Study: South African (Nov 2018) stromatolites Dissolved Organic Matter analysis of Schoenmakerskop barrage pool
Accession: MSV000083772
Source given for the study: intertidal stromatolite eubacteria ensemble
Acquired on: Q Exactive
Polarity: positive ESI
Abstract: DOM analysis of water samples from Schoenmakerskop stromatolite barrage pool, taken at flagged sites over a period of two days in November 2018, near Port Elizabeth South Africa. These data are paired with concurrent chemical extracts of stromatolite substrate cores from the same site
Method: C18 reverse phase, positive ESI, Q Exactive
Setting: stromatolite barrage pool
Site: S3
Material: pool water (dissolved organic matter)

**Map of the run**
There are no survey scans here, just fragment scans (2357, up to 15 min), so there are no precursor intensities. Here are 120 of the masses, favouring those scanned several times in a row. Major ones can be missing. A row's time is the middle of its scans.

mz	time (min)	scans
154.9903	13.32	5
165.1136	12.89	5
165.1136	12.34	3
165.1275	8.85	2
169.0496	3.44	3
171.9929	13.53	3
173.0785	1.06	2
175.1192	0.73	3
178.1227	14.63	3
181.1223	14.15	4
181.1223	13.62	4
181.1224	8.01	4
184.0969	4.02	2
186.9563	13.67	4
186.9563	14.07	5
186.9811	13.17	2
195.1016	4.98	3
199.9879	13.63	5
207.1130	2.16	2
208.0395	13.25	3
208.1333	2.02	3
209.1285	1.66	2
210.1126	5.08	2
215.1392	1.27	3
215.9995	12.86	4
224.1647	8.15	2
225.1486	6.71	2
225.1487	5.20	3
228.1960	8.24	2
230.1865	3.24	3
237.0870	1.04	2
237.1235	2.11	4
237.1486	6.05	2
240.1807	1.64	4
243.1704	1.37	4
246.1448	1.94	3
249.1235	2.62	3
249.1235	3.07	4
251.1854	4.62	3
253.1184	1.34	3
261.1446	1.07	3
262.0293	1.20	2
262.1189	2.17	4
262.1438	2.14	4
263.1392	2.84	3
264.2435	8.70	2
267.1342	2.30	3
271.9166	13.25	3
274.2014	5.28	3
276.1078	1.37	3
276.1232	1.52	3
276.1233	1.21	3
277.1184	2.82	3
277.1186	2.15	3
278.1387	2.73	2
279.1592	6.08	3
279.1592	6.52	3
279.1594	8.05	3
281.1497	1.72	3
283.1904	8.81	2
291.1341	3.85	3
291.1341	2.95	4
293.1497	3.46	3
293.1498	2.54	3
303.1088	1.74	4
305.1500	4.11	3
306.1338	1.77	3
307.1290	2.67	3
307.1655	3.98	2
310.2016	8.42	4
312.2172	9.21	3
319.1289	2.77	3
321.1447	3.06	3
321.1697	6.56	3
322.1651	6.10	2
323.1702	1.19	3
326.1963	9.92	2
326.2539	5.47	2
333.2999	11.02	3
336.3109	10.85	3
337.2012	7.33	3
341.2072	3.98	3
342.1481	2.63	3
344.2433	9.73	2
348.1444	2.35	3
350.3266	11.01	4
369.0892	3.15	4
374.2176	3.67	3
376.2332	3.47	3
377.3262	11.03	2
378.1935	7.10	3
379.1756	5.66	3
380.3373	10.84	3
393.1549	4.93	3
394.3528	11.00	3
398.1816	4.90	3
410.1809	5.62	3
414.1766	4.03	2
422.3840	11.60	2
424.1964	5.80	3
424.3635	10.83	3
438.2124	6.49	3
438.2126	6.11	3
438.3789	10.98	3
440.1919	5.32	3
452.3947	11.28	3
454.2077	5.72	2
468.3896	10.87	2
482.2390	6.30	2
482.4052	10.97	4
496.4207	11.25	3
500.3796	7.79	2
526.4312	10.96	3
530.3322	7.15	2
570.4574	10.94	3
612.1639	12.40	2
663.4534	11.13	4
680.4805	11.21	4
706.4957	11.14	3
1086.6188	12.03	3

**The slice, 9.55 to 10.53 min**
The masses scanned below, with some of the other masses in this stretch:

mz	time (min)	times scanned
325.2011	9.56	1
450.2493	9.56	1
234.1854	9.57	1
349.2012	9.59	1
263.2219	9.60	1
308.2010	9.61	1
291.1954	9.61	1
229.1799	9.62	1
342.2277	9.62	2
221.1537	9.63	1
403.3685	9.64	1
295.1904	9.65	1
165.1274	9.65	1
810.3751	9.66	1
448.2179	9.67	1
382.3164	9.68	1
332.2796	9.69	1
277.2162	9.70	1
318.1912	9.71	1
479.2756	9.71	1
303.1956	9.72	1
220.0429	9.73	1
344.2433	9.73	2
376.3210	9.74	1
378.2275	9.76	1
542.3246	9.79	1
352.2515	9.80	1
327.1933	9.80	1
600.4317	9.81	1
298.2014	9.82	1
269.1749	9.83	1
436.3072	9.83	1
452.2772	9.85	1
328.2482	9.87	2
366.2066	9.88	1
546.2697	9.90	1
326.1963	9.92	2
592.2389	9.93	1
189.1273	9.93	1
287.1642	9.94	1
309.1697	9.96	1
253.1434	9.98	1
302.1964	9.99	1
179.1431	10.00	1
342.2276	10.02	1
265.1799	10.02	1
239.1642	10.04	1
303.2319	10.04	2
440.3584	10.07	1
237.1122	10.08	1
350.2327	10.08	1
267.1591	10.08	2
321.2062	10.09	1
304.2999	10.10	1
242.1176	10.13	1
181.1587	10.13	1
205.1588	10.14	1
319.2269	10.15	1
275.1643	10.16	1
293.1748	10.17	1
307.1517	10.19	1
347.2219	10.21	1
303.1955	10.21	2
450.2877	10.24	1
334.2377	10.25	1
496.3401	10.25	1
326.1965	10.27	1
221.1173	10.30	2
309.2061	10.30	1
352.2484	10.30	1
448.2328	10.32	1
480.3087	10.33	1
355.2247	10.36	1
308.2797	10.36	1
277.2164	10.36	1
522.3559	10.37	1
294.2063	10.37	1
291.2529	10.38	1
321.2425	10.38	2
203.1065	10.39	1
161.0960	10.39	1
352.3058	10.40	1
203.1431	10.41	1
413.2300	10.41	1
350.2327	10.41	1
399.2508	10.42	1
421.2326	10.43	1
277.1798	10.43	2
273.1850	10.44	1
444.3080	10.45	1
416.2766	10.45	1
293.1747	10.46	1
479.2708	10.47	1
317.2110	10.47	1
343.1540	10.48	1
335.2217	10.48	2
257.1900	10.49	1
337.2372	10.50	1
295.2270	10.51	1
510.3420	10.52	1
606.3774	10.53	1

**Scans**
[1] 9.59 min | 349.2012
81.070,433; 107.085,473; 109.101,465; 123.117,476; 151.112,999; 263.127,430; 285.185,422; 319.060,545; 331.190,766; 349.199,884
Mass differences fit H2O to 331.190, CH2O2 + H2O to 285.185. Low-mass fragments fit 151.112 C10H15O+, 123.117 C9H15+, 109.101 C8H13+, 107.085 C8H11+, 81.070 C6H9+. Formula: undetermined. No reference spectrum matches.

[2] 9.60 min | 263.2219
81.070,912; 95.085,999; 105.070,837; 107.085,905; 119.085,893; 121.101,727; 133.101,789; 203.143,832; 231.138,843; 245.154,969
C14H31O4+; most likely C14H30O4 as [M+H]+. No structure assigned. This scan alone may not settle the call. Confidence 0.72.
Peak assignments: 81.070: C6H9+; 95.085: C7H11+; 105.070: C8H9+; 107.085: C8H11+; 119.085: C9H11+

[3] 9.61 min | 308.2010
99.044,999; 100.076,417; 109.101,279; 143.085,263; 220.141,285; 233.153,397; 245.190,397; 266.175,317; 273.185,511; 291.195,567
Ion formula probably C21H26NO+. This scan alone may not settle the call. Confidence 0.75.
Peak assignments: 100.076: C5H10NO+; 109.101: C8H13+; 143.085: C11H11+

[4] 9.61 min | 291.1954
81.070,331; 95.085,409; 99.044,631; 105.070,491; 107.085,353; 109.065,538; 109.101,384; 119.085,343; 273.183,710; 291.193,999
Low-mass fragments fit 119.085 C9H11+, 109.101 C8H13+, 109.065 C7H9O+, 107.085 C8H11+, 105.070 C8H9+, 99.044 C5H7O2+, 95.085 C7H11+, 81.070 C6H9+. Formula: undetermined. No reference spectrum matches.

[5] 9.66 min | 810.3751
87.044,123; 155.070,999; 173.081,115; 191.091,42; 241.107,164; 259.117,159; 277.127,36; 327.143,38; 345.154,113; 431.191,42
[M+NH4]+ of C36H56O19, probably CC(O)CC(=O)OC(C)CC(=O)OC(C)CC(=O)OC(C)CC(=O)OC(C)CC(=O)OC(C)CC(=O)OC(C)CC(=O)OC(C)CC(=O)OC(C)CC(=O)O. Confidence 0.75.
Structure candidates for C36H56O19 [M+NH4]+, most likely first: CC(O)CC(=O)OC(C)CC(=O)OC(C)CC(=O)OC(C)CC(=O)OC(C)CC(=O)OC(C)CC(=O)OC(C)CC(=O)OC(C)CC(=O)OC(C)CC(=O)O: 75%; not listed: 25%
Peak assignments: 87.044: C4H7O2+; 155.070: C8H11O3+; 173.081: C8H13O4+; 191.091: C8H15O5+; 241.107: C12H17O5+; 259.117: C12H19O6+; 345.154: C16H25O8+; 431.191: C20H31O10+

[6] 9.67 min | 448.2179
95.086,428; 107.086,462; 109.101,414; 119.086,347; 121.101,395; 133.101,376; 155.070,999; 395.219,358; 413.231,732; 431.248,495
C20H34NO10+; most likely C20H30O10 as [M+NH4]+. No structure assigned. This scan alone may not settle the call. Confidence 0.90.
Structure candidates for C20H30O10 [M+NH4]+, most likely first: CC1CC(=O)OC(C)CC(=O)OC(C)CC(=O)OC(C)CC(=O)OC(C)CC(=O)O1: 38%; not listed: 62%
Peak assignments: 95.086: C7H11+; 107.086: C8H11+; 109.101: C8H13+; 119.086: C9H11+; 155.070: C8H11O3+

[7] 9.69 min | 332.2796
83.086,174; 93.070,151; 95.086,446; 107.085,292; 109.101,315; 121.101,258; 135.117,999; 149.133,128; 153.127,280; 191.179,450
C18H38NO4+; most likely C18H34O4 as [M+NH4]+. No structure assigned. Confidence 0.88.
Structure candidates for C18H34O4 [M+NH4]+, most likely first: CC(C)CC(C)(C#CC(C)(CC(C)C)OCCO)OCCO: 29%; not listed: 71%
Peak assignments: 83.086: C6H11+; 93.070: C7H9+; 95.086: C7H11+; 107.085: C8H11+; 109.101: C8H13+; 135.117: C10H15+; 149.133: C11H17+; 153.127: C10H17O+

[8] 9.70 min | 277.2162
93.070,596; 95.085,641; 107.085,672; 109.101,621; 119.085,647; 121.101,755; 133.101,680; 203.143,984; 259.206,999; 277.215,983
The ion is C18H29O2+. Confidence 1.00.
Peak assignments: 93.070: C7H9+; 95.085: C7H11+; 107.085: C8H11+; 109.101: C8H13+; 119.085: C9H11+; 203.143: C14H19O+ loss of C4H10O; 259.206: C18H27O+ loss of H2O; 277.215: precursor

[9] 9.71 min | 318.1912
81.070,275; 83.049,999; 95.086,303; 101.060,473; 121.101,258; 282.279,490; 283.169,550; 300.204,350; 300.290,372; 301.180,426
Ion formula probably C15H28NO6+. Confidence 0.72.
Peak assignments: 81.070: C6H9+; 83.049: C5H7O+; 95.086: C7H11+; 101.060: C5H9O2+

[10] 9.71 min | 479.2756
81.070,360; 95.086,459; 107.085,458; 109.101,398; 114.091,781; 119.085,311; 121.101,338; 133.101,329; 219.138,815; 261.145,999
C25H39N2O7+; most likely C25H38N2O7 as [M+H]+. No structure assigned. Confidence 0.75.
Peak assignments: 81.070: C6H9+; 95.086: C7H11+; 107.085: C8H11+; 109.101: C8H13+; 114.091: C6H12NO+; 119.085: C9H11+; 219.138: C14H19O2+; 261.145: C11H21N2O5+

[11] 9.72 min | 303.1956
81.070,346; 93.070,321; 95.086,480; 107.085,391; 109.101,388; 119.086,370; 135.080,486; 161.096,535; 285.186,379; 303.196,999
The ion is C19H27O3+. Confidence 1.00.
Peak assignments: 81.070: C6H9+; 93.070: C7H9+; 95.086: C7H11+; 107.085: C8H11+; 109.101: C8H13+; 119.086: C9H11+; 135.080: C9H11O+; 161.096: C11H13O+; 303.196: precursor

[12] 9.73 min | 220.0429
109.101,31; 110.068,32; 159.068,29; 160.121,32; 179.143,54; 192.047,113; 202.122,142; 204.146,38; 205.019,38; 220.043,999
Ion formula probably C11H10NO2S+. The call may need more than this one scan.

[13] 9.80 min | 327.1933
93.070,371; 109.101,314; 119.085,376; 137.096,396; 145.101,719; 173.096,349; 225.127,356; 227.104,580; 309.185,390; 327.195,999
Ion formula probably C21H27O3+. Confidence 0.80.
Peak assignments: 93.070: C7H9+; 109.101: C8H13+; 119.085: C9H11+; 137.096: C9H13O+; 145.101: C11H13+; 173.096: C12H13O+; 225.127: C16H17O+; 309.185: C21H25O2+ loss of H2O; 327.195: precursor

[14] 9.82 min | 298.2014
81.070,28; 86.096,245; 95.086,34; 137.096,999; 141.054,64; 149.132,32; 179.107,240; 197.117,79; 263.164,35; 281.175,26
The ion is C16H28NO4+. Confidence 1.00.
Peak assignments: 137.096: C9H13O+; 141.054: C7H9O3+; 179.107: C11H15O2+; 197.117: C11H17O3+

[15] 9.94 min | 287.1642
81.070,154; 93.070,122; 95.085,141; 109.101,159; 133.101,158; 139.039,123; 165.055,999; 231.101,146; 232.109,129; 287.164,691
The ion is C18H23O3+. Confidence 1.00.
Peak assignments: 81.070: C6H9+; 93.070: C7H9+; 95.085: C7H11+; 109.101: C8H13+; 139.039: C7H7O3+; 165.055: C9H9O3+; 231.101: C14H15O3+ loss of C4H8; 232.109: C14H16O3+•; 287.164: precursor

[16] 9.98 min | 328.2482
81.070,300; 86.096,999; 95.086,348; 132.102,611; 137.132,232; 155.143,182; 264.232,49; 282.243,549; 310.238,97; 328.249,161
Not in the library, but it fragments like 3-hydroxydecanoyl leucine (CCCCCCCC(O)CC(=O)NC(CC(C)C)C(=O)O) offset by +26.0157 = +C2H2. Formula C18H33NO4, [M+H]+. Reads as C2H2 more (two carbons and a double bond). The formula is firmer than the structure.
Peak assignments: 81.070: C6H9+; 86.096: C5H12N+; 95.086: C7H11+; 132.102: C6H14NO2+; 137.132: C10H17+; 264.232: C17H30NO+ loss of CH2O2 + H2O; 282.243: C17H32NO2+ loss of CH2O2; 310.238: C18H32NO3+ loss of H2O; 328.249: precursor

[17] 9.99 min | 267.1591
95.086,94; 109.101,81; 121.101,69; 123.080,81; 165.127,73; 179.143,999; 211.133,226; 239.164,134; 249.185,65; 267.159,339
The ion is C15H23O4+. Confidence 1.00.
Peak assignments: 95.086: C7H11+; 109.101: C8H13+; 123.080: C8H11O+; 165.127: C11H17O+; 179.143: C12H19O+ loss of C3H4O3; 211.133: C12H19O3+ loss of C3H4O; 239.164: C14H23O3+ loss of CO; 267.159: precursor

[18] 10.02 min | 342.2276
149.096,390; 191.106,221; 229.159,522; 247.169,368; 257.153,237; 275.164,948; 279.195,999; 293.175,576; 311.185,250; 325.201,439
C18H32NO5+; most likely C18H28O5 as [M+NH4]+. No structure assigned. Confidence 0.99.
Peak assignments: 149.096: C10H13O+; 229.159: C16H21O+; 247.169: C16H23O2+; 257.153: C17H21O2+; 275.164: C17H23O3+; 279.195: C17H27O3+ loss of CH5NO2; 293.175: C17H25O4+; 311.185: C17H27O5+ loss of CH5N; 325.201: C18H29O5+ loss of NH3

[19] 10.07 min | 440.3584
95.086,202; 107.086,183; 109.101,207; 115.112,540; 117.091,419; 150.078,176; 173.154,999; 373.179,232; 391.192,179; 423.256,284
C22H50NO7+; most likely C22H46O7 as [M+NH4]+. No structure assigned. Confidence 0.93.
Structure candidates for C22H46O7 [M+NH4]+, most likely first: CCCCOCC(C)OCC(C)OCC(C)OCC(C)OCC(C)OCC(C)O: 24%; CCCCOC(C)COC(C)COC(C)COC(C)COC(C)COC(C)CO: 7%; not listed: 69%
Peak assignments: 95.086: C7H11+; 107.086: C8H11+; 109.101: C8H13+; 115.112: C7H15O+; 117.091: C6H13O2+; 173.154: C10H21O2+

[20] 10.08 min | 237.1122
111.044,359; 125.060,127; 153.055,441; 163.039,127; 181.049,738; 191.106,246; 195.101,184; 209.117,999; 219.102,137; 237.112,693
The ion is C13H17O4+. Confidence 0.99.
Peak assignments: 111.044: C6H7O2+; 125.060: C7H9O2+; 153.055: C8H9O3+ loss of C5H8O; 163.039: C9H7O3+ loss of C4H10O; 181.049: C9H9O4+ loss of C4H8; 191.106: C12H15O2+ loss of CH2O2; 195.101: C11H15O3+ loss of C2H2O; 209.117: C12H17O3+ loss of CO; 219.102: C13H15O3+ loss of H2O; 237.112: precursor

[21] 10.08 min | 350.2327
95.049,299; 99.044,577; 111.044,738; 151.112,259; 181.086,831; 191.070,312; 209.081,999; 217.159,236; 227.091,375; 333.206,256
C20H32NO4+; most likely C20H28O4 as [M+NH4]+. No structure assigned. Confidence 0.99.
Peak assignments: 95.049: C6H7O+; 99.044: C5H7O2+; 111.044: C6H7O2+; 151.112: C10H15O+; 181.086: C10H13O3+; 191.070: C11H11O3+; 209.081: C11H13O4+; 217.159: C15H21O+; 333.206: C20H29O4+ loss of NH3

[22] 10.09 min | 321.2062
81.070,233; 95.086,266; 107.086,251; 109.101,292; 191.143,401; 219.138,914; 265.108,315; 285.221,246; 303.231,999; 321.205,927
The ion is C19H29O4+. Confidence 1.00.
Peak assignments: 81.070: C6H9+; 95.086: C7H11+; 107.086: C8H11+; 109.101: C8H13+; 191.143: C13H19O+; 219.138: C14H19O2+; 321.205: precursor

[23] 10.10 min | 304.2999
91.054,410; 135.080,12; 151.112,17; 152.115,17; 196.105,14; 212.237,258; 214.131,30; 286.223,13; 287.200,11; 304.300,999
Benzododecinium, CCCCCCCCCCCC[N+](C)(C)Cc1ccccc1 or a close isomer (C21H38N, [M]+). Confidence 0.94.
Peak assignments: 91.054: C7H7+; 212.237: C14H30N+ loss of C7H8; 304.300: precursor

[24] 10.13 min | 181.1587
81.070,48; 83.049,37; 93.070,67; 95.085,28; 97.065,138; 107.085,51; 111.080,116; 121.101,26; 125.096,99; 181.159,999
The ion is C12H21O+. Confidence 1.00.
Peak assignments: 81.070: C6H9+; 83.049: C5H7O+ loss of C7H14; 93.070: C7H9+ loss of C5H12O; 95.085: C7H11+ loss of C5H10O; 97.065: C6H9O+ loss of C6H12; 107.085: C8H11+ loss of C4H10O; 111.080: C7H11O+ loss of C5H10; 125.096: C8H13O+ loss of C4H8; 181.159: precursor

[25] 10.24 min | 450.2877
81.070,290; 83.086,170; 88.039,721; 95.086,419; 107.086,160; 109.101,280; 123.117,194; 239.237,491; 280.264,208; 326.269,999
Formula candidates: C22H44NO6S+ 0.56. If C22H44NO6S+: peaks explained: 326.269 C19H36NO3+, 280.264 C18H34NO+, 239.237 C16H31O+, 123.117 C9H15+, 109.101 C8H13+, 107.086 C8H11+, 95.086 C7H11+, 88.039 C3H6NO2+, 83.086 C6H11+, 81.070 C6H9+. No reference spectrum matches.

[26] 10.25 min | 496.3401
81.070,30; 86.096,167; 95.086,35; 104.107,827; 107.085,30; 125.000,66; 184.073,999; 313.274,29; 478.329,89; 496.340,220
Lipid: LPC 16:0 (C24H50NO7P, [M+H]+). The spectrum gives chain length, not branching or attachment site.
Peak assignments: 86.096: C5H12N+; 104.107: C5H14NO+; 125.000: C2H6O4P+; 184.073: C5H15NO4P+; 478.329: C24H49NO6P+ loss of H2O; 496.340: precursor

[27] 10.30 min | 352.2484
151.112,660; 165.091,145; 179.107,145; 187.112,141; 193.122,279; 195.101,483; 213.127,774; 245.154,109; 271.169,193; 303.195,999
C20H34NO4+; most likely C20H30O4 as [M+NH4]+. No structure assigned. Confidence 0.95.
Peak assignments: 151.112: C10H15O+; 165.091: C10H13O2+; 179.107: C11H15O2+; 187.112: C13H15O+; 193.122: C12H17O2+; 195.101: C11H15O3+; 271.169: C18H23O2+; 303.195: C19H27O3+

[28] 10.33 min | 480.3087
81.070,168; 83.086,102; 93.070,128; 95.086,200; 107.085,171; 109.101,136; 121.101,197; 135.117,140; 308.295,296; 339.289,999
Level 3: LPE 18:1 | C23H46NO7P | [M+H]+.
Peak assignments: 81.070: C6H9+; 83.086: C6H11+; 93.070: C7H9+; 95.086: C7H11+; 107.085: C8H11+; 109.101: C8H13+; 135.117: C10H15+; 308.295: C20H38NO+; 339.289: C21H39O3+

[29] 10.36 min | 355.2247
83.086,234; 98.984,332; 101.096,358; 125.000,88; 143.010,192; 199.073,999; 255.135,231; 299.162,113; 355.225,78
C16H36O6P+; most likely C16H35O6P as [M+H]+. No structure assigned. Confidence 0.99. Likely class: Organic phosphoric acids and derivatives.
Structure candidates for C16H35O6P [M+H]+, most likely first: CCCCOCCOP(=O)(OCCCC)OCCOCCCC (in silico): 22%; not listed: 78%
Peak assignments: 83.086: C6H11+; 98.984: H4O4P+; 101.096: C6H13O+; 125.000: C2H6O4P+; 143.010: C2H8O5P+; 199.073: C6H16O5P+; 255.135: C10H24O5P+; 299.162: C12H28O6P+ loss of C4H8; 355.225: precursor

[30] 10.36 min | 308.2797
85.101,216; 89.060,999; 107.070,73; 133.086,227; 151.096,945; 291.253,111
Tentatively 2-[2-(2-decoxyethoxy)ethoxy]ethanol, CCCCCCCCCCOCCOCCOCCO or a related isomer (C16H34O4, [M+NH4]+). Confidence 0.56. Likely class: Organooxygen compounds.
Peak assignments: 85.101: C6H13+; 107.070: C4H11O3+; 151.096: C6H15O4+; 291.253: C16H35O4+ loss of NH3

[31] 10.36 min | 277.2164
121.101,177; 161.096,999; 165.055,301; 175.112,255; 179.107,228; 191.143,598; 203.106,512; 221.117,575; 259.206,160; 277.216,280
The ion is C18H29O2+. Confidence 1.00.
Peak assignments: 161.096: C11H13O+; 175.112: C12H15O+; 179.107: C11H15O2+ loss of C7H14; 191.143: C13H19O+ loss of C5H10O; 259.206: C18H27O+ loss of H2O; 277.216: precursor

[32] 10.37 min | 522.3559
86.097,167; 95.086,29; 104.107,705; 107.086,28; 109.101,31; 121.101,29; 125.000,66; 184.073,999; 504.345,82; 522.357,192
Lipid: LPC 18:1 (C26H52NO7P, [M+H]+). Double-bond position and branching are not determined.
Peak assignments: 86.097: C5H12N+; 104.107: C5H14NO+; 125.000: C2H6O4P+; 184.073: C5H15NO4P+; 504.345: C26H51NO6P+ loss of H2O; 522.357: precursor

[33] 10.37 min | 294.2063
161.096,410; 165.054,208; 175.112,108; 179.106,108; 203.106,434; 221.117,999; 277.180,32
The ion is C17H28NO3+. Confidence 1.00.
Peak assignments: 161.096: C11H13O+; 165.054: C9H9O3+; 175.112: C12H15O+; 179.106: C11H15O2+; 221.117: C13H17O3+ loss of C4H11N

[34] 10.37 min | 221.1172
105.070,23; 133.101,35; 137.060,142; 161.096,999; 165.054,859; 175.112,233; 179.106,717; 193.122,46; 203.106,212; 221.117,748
The ion is C13H17O3+. Confidence 1.00.
Peak assignments: 137.060: C8H9O2+ loss of C5H8O; 161.096: C11H13O+ loss of C2H4O2; 165.054: C9H9O3+ loss of C4H8; 175.112: C12H15O+ loss of CH2O2; 179.106: C11H15O2+ loss of C2H2O; 193.122: C12H17O2+ loss of CO; 203.106: C13H15O2+ loss of H2O; 221.117: precursor

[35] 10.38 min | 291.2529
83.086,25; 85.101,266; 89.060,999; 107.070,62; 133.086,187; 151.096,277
Elutes with scan 30, and together they fit one molecule, C16H34O4, as [M+NH4]+ there and [M+H]+ here. So this ion is probably C16H35O4+.
Peak assignments: 85.101: C6H13+; 107.070: C4H11O3+; 151.096: C6H15O4+

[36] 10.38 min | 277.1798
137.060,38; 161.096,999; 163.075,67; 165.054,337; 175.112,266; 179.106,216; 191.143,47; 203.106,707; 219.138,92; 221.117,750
The ion is C17H25O3+. Confidence 1.00.
Peak assignments: 161.096: C11H13O+; 163.075: C10H11O2+; 165.054: C9H9O3+; 175.112: C12H15O+; 179.106: C11H15O2+ loss of C6H10O; 191.143: C13H19O+ loss of C4H6O2; 203.106: C13H15O2+ loss of C4H10O; 219.138: C14H19O2+ loss of C3H6O; 221.117: C13H17O3+ loss of C4H8

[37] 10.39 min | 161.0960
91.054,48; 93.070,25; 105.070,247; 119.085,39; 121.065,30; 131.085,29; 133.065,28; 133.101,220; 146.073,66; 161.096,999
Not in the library, but it fragments like 4-Phenyl-3-buten-2-one (CC(=O)C=Cc1ccccc1) offset by +14.0157 = +CH2. So [M+H]+ of C11H12O. Reads as one more CH2 (methylated form or homolog). The formula is firmer than the structure.
Peak assignments: 91.054: C7H7+ loss of C4H6O; 93.070: C7H9+ loss of C4H4O; 105.070: C8H9+ loss of C3H4O; 119.085: C9H11+ loss of C2H2O; 121.065: C8H9O+ loss of C3H4; 131.085: C10H11+ loss of CH2O; 146.073: C10H10O+•; 161.096: precursor

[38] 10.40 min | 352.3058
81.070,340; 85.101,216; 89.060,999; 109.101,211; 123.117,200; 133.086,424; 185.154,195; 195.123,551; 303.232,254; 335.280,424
C18H42NO5+; most likely C18H38O5 as [M+NH4]+. No structure assigned. Confidence 0.94.
Structure candidates for C18H38O5 [M+NH4]+, most likely first: 2-[2-[2-(2-decoxyethoxy)ethoxy]ethoxy]ethanol, CCCCCCCCCCOCCOCCOCCOCCO: 19%; not listed: 81%
Peak assignments: 81.070: C6H9+; 85.101: C6H13+; 109.101: C8H13+; 123.117: C9H15+; 185.154: C11H21O2+; 195.123: C8H19O5+; 335.280: C18H39O5+ loss of NH3

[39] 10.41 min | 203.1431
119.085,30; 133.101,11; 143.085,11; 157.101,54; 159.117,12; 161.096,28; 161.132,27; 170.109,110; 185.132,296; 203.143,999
The ion is C14H19O+. Confidence 1.00.
Peak assignments: 119.085: C9H11+ loss of C5H8O; 157.101: C12H13+ loss of C2H6O; 161.096: C11H13O+ loss of C3H6; 161.132: C12H17+ loss of C2H2O; 170.109: C13H14+•; 185.132: C14H17+ loss of H2O; 203.143: precursor

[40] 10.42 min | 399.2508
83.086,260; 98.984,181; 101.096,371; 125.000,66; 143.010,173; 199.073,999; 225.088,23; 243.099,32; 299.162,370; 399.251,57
Neutral formula C18H39O7P ([M+H]+); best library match Tri(butoxyethyl)phosphate, SMILES CCCCOCCOP(=O)(OCCOCCCC)OCCOCCCC.
Peak assignments: 83.086: C6H11+; 98.984: H4O4P+; 101.096: C6H13O+ from *CCOCCCC; 125.000: C2H6O4P+; 143.010: C2H8O5P+; 199.073: C6H16O5P+; 225.088: C8H18O5P+; 243.099: C8H20O6P+; 299.162: C12H28O6P+ from *OP(=O)(OCCOCCCC)OCCOCCCC; 399.251: precursor

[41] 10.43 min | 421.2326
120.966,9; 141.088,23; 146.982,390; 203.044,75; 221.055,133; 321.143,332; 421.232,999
Comes out with scan 40, and together they fit one molecule, C18H39O7P, as [M+H]+ there and [M+Na]+ here. The ion is then C18H39NaO7P+.
Structure candidates for C18H39O7P [M+Na]+, most likely first: Tri(butoxyethyl)phosphate, CCCCOCCOP(=O)(OCCOCCCC)OCCOCCCC: 17%; not listed: 83%
Peak assignments: 141.088: C6H14NaO2+; 146.982: C2H5NaO4P+; 203.044: C6H13NaO4P+; 221.055: C6H15NaO5P+; 321.143: C12H27NaO6P+; 421.232: precursor

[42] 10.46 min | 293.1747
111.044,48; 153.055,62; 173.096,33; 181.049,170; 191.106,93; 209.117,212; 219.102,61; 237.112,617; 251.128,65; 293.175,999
The ion is C17H25O4+. Confidence 0.99.
Peak assignments: 111.044: C6H7O2+; 153.055: C8H9O3+; 173.096: C12H13O+; 181.049: C9H9O4+; 191.106: C12H15O2+; 209.117: C12H17O3+ loss of C5H8O; 219.102: C13H15O3+ loss of C4H10O; 237.112: C13H17O4+ loss of C4H8; 251.128: C14H19O4+ loss of C3H6; 293.175: precursor

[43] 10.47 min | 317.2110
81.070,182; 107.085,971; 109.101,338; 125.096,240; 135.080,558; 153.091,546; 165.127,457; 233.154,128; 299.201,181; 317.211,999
The ion is C20H29O3+. Confidence 1.00.
Peak assignments: 81.070: C6H9+; 107.085: C8H11+; 109.101: C8H13+; 125.096: C8H13O+; 135.080: C9H11O+; 153.091: C9H13O2+; 165.127: C11H17O+; 233.154: C15H21O2+ loss of C5H8O; 299.201: C20H27O2+ loss of H2O; 317.211: precursor

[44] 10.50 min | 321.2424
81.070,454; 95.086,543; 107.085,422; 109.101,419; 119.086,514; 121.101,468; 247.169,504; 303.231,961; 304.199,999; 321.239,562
Mass differences fit H2O to 303.231. Low-mass fragments fit 119.086 C9H11+, 109.101 C8H13+, 107.085 C8H11+, 95.086 C7H11+, 81.070 C6H9+. Formula: undetermined. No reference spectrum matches.

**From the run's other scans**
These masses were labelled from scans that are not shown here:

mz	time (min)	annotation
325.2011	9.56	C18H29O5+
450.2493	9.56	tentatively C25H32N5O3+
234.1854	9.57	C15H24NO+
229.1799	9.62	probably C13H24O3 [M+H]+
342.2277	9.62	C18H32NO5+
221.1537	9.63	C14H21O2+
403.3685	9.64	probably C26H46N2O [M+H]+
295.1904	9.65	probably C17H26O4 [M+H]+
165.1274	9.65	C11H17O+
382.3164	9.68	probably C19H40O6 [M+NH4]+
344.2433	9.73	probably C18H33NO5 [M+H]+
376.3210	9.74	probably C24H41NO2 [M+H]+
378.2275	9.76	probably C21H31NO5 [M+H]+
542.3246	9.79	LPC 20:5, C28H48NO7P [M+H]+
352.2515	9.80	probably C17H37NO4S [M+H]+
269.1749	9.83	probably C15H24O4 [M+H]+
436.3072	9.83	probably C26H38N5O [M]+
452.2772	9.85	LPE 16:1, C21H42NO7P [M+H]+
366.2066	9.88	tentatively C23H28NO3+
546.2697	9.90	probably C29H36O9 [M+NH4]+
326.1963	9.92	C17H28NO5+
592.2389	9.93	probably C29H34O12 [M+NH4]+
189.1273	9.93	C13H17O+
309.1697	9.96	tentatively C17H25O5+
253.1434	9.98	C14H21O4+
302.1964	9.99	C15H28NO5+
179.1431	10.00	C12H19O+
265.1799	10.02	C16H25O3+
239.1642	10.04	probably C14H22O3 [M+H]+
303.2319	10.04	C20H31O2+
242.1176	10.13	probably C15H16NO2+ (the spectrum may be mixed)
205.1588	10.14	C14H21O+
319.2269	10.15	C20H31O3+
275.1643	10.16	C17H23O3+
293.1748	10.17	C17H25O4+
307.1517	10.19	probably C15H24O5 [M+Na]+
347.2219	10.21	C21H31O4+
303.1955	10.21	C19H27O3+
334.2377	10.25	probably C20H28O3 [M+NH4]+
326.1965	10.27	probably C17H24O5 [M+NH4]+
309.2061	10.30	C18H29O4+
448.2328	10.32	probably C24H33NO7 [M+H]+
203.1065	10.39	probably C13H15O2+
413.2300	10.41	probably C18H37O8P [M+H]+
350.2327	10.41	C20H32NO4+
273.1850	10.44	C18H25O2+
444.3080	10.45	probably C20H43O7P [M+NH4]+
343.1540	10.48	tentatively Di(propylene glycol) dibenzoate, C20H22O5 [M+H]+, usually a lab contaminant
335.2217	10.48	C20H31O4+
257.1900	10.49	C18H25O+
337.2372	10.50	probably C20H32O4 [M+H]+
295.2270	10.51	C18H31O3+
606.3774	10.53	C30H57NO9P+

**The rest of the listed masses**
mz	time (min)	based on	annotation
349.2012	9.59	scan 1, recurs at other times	not assigned (perhaps background, or a peak's tail)
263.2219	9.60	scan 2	probably C14H30O4 [M+H]+
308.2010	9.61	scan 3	tentatively C21H26NO+
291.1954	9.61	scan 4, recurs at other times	not assigned (perhaps background, or a peak's tail)
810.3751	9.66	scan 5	likely CC(O)CC(=O)OC(C)CC(=O)OC(C)CC(=O)OC(C)CC(=O)OC(C)CC(=O)OC(C)CC(=O)OC(C)CC(=O)OC(C)CC(=O)OC(C)CC(=O)O, C36H56O19 [M+NH4]+, usually a lab contaminant
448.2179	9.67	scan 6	probably C20H30O10 [M+NH4]+
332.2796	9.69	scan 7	probably C18H34O4 [M+NH4]+
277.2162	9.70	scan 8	C18H29O2+
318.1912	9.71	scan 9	tentatively C15H28NO6+
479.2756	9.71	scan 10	probably C25H38N2O7 [M+H]+
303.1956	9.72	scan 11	C19H27O3+
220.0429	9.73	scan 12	tentatively C11H10NO2S+
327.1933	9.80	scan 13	tentatively C21H27O3+
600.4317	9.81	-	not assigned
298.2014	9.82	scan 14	C16H28NO4+
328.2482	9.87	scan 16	probably C18H33NO4 [M+H]+
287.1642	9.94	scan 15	C18H23O3+
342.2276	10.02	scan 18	probably C18H28O5 [M+NH4]+
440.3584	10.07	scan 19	probably C22H46O7 [M+NH4]+
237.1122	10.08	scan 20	C13H17O4+
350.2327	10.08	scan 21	probably C20H28O4 [M+NH4]+
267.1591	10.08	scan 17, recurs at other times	C15H23O4+ (perhaps background, or a peak's tail)
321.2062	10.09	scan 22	C19H29O4+
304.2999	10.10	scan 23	Benzododecinium or an isomer, C21H38N [M]+, usually a lab contaminant
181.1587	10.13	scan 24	C12H21O+
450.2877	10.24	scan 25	not assigned
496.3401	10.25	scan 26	LPC 16:0, C24H50NO7P [M+H]+
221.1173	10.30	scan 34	C13H17O3+
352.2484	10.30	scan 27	probably C20H30O4 [M+NH4]+
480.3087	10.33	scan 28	LPE 18:1, C23H46NO7P [M+H]+
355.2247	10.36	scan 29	probably C16H35O6P [M+H]+
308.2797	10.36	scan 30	tentatively 2-[2-(2-decoxyethoxy)ethoxy]ethanol or an isomer, C16H34O4 [M+NH4]+, usually a lab contaminant
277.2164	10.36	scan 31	C18H29O2+
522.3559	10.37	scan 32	LPC 18:1, C26H52NO7P [M+H]+
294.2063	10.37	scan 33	C17H28NO3+
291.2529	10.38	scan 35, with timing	probably [M+H]+ of the molecule that gives 308.2797 (tentatively 2-[2-(2-decoxyethoxy)ethoxy]ethanol or an isomer), usually a lab contaminant
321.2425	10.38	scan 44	not assigned
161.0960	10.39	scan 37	probably C11H12O [M+H]+
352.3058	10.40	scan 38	probably C18H38O5 [M+NH4]+
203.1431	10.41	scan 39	C14H19O+
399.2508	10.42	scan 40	putatively Tri(butoxyethyl)phosphate, C18H39O7P [M+H]+, usually a lab contaminant
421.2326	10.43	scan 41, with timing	probably [M+Na]+ of the molecule that gives 399.2508 (putatively Tri(butoxyethyl)phosphate), usually a lab contaminant
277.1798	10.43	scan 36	C17H25O3+
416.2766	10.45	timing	probably [M+NH4]+ of the molecule that gives 399.2508 (putatively Tri(butoxyethyl)phosphate), usually a lab contaminant
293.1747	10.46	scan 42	C17H25O4+
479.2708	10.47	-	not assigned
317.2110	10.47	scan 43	C20H29O3+
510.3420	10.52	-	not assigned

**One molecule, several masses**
- At 10.36 min, 2 masses probably come from one molecule, tentatively 2-[2-(2-decoxyethoxy)ethoxy]ethanol or an isomer (C16H34O4), usually a lab contaminant: 308.2797 [M+NH4]+ and 291.2529 [M+H]+.
- At 10.42 min, 3 masses probably come from one molecule, putatively Tri(butoxyethyl)phosphate (C18H39O7P), usually a lab contaminant: 399.2508 [M+H]+, 421.2326 [M+Na]+ and 416.2766 [M+NH4]+.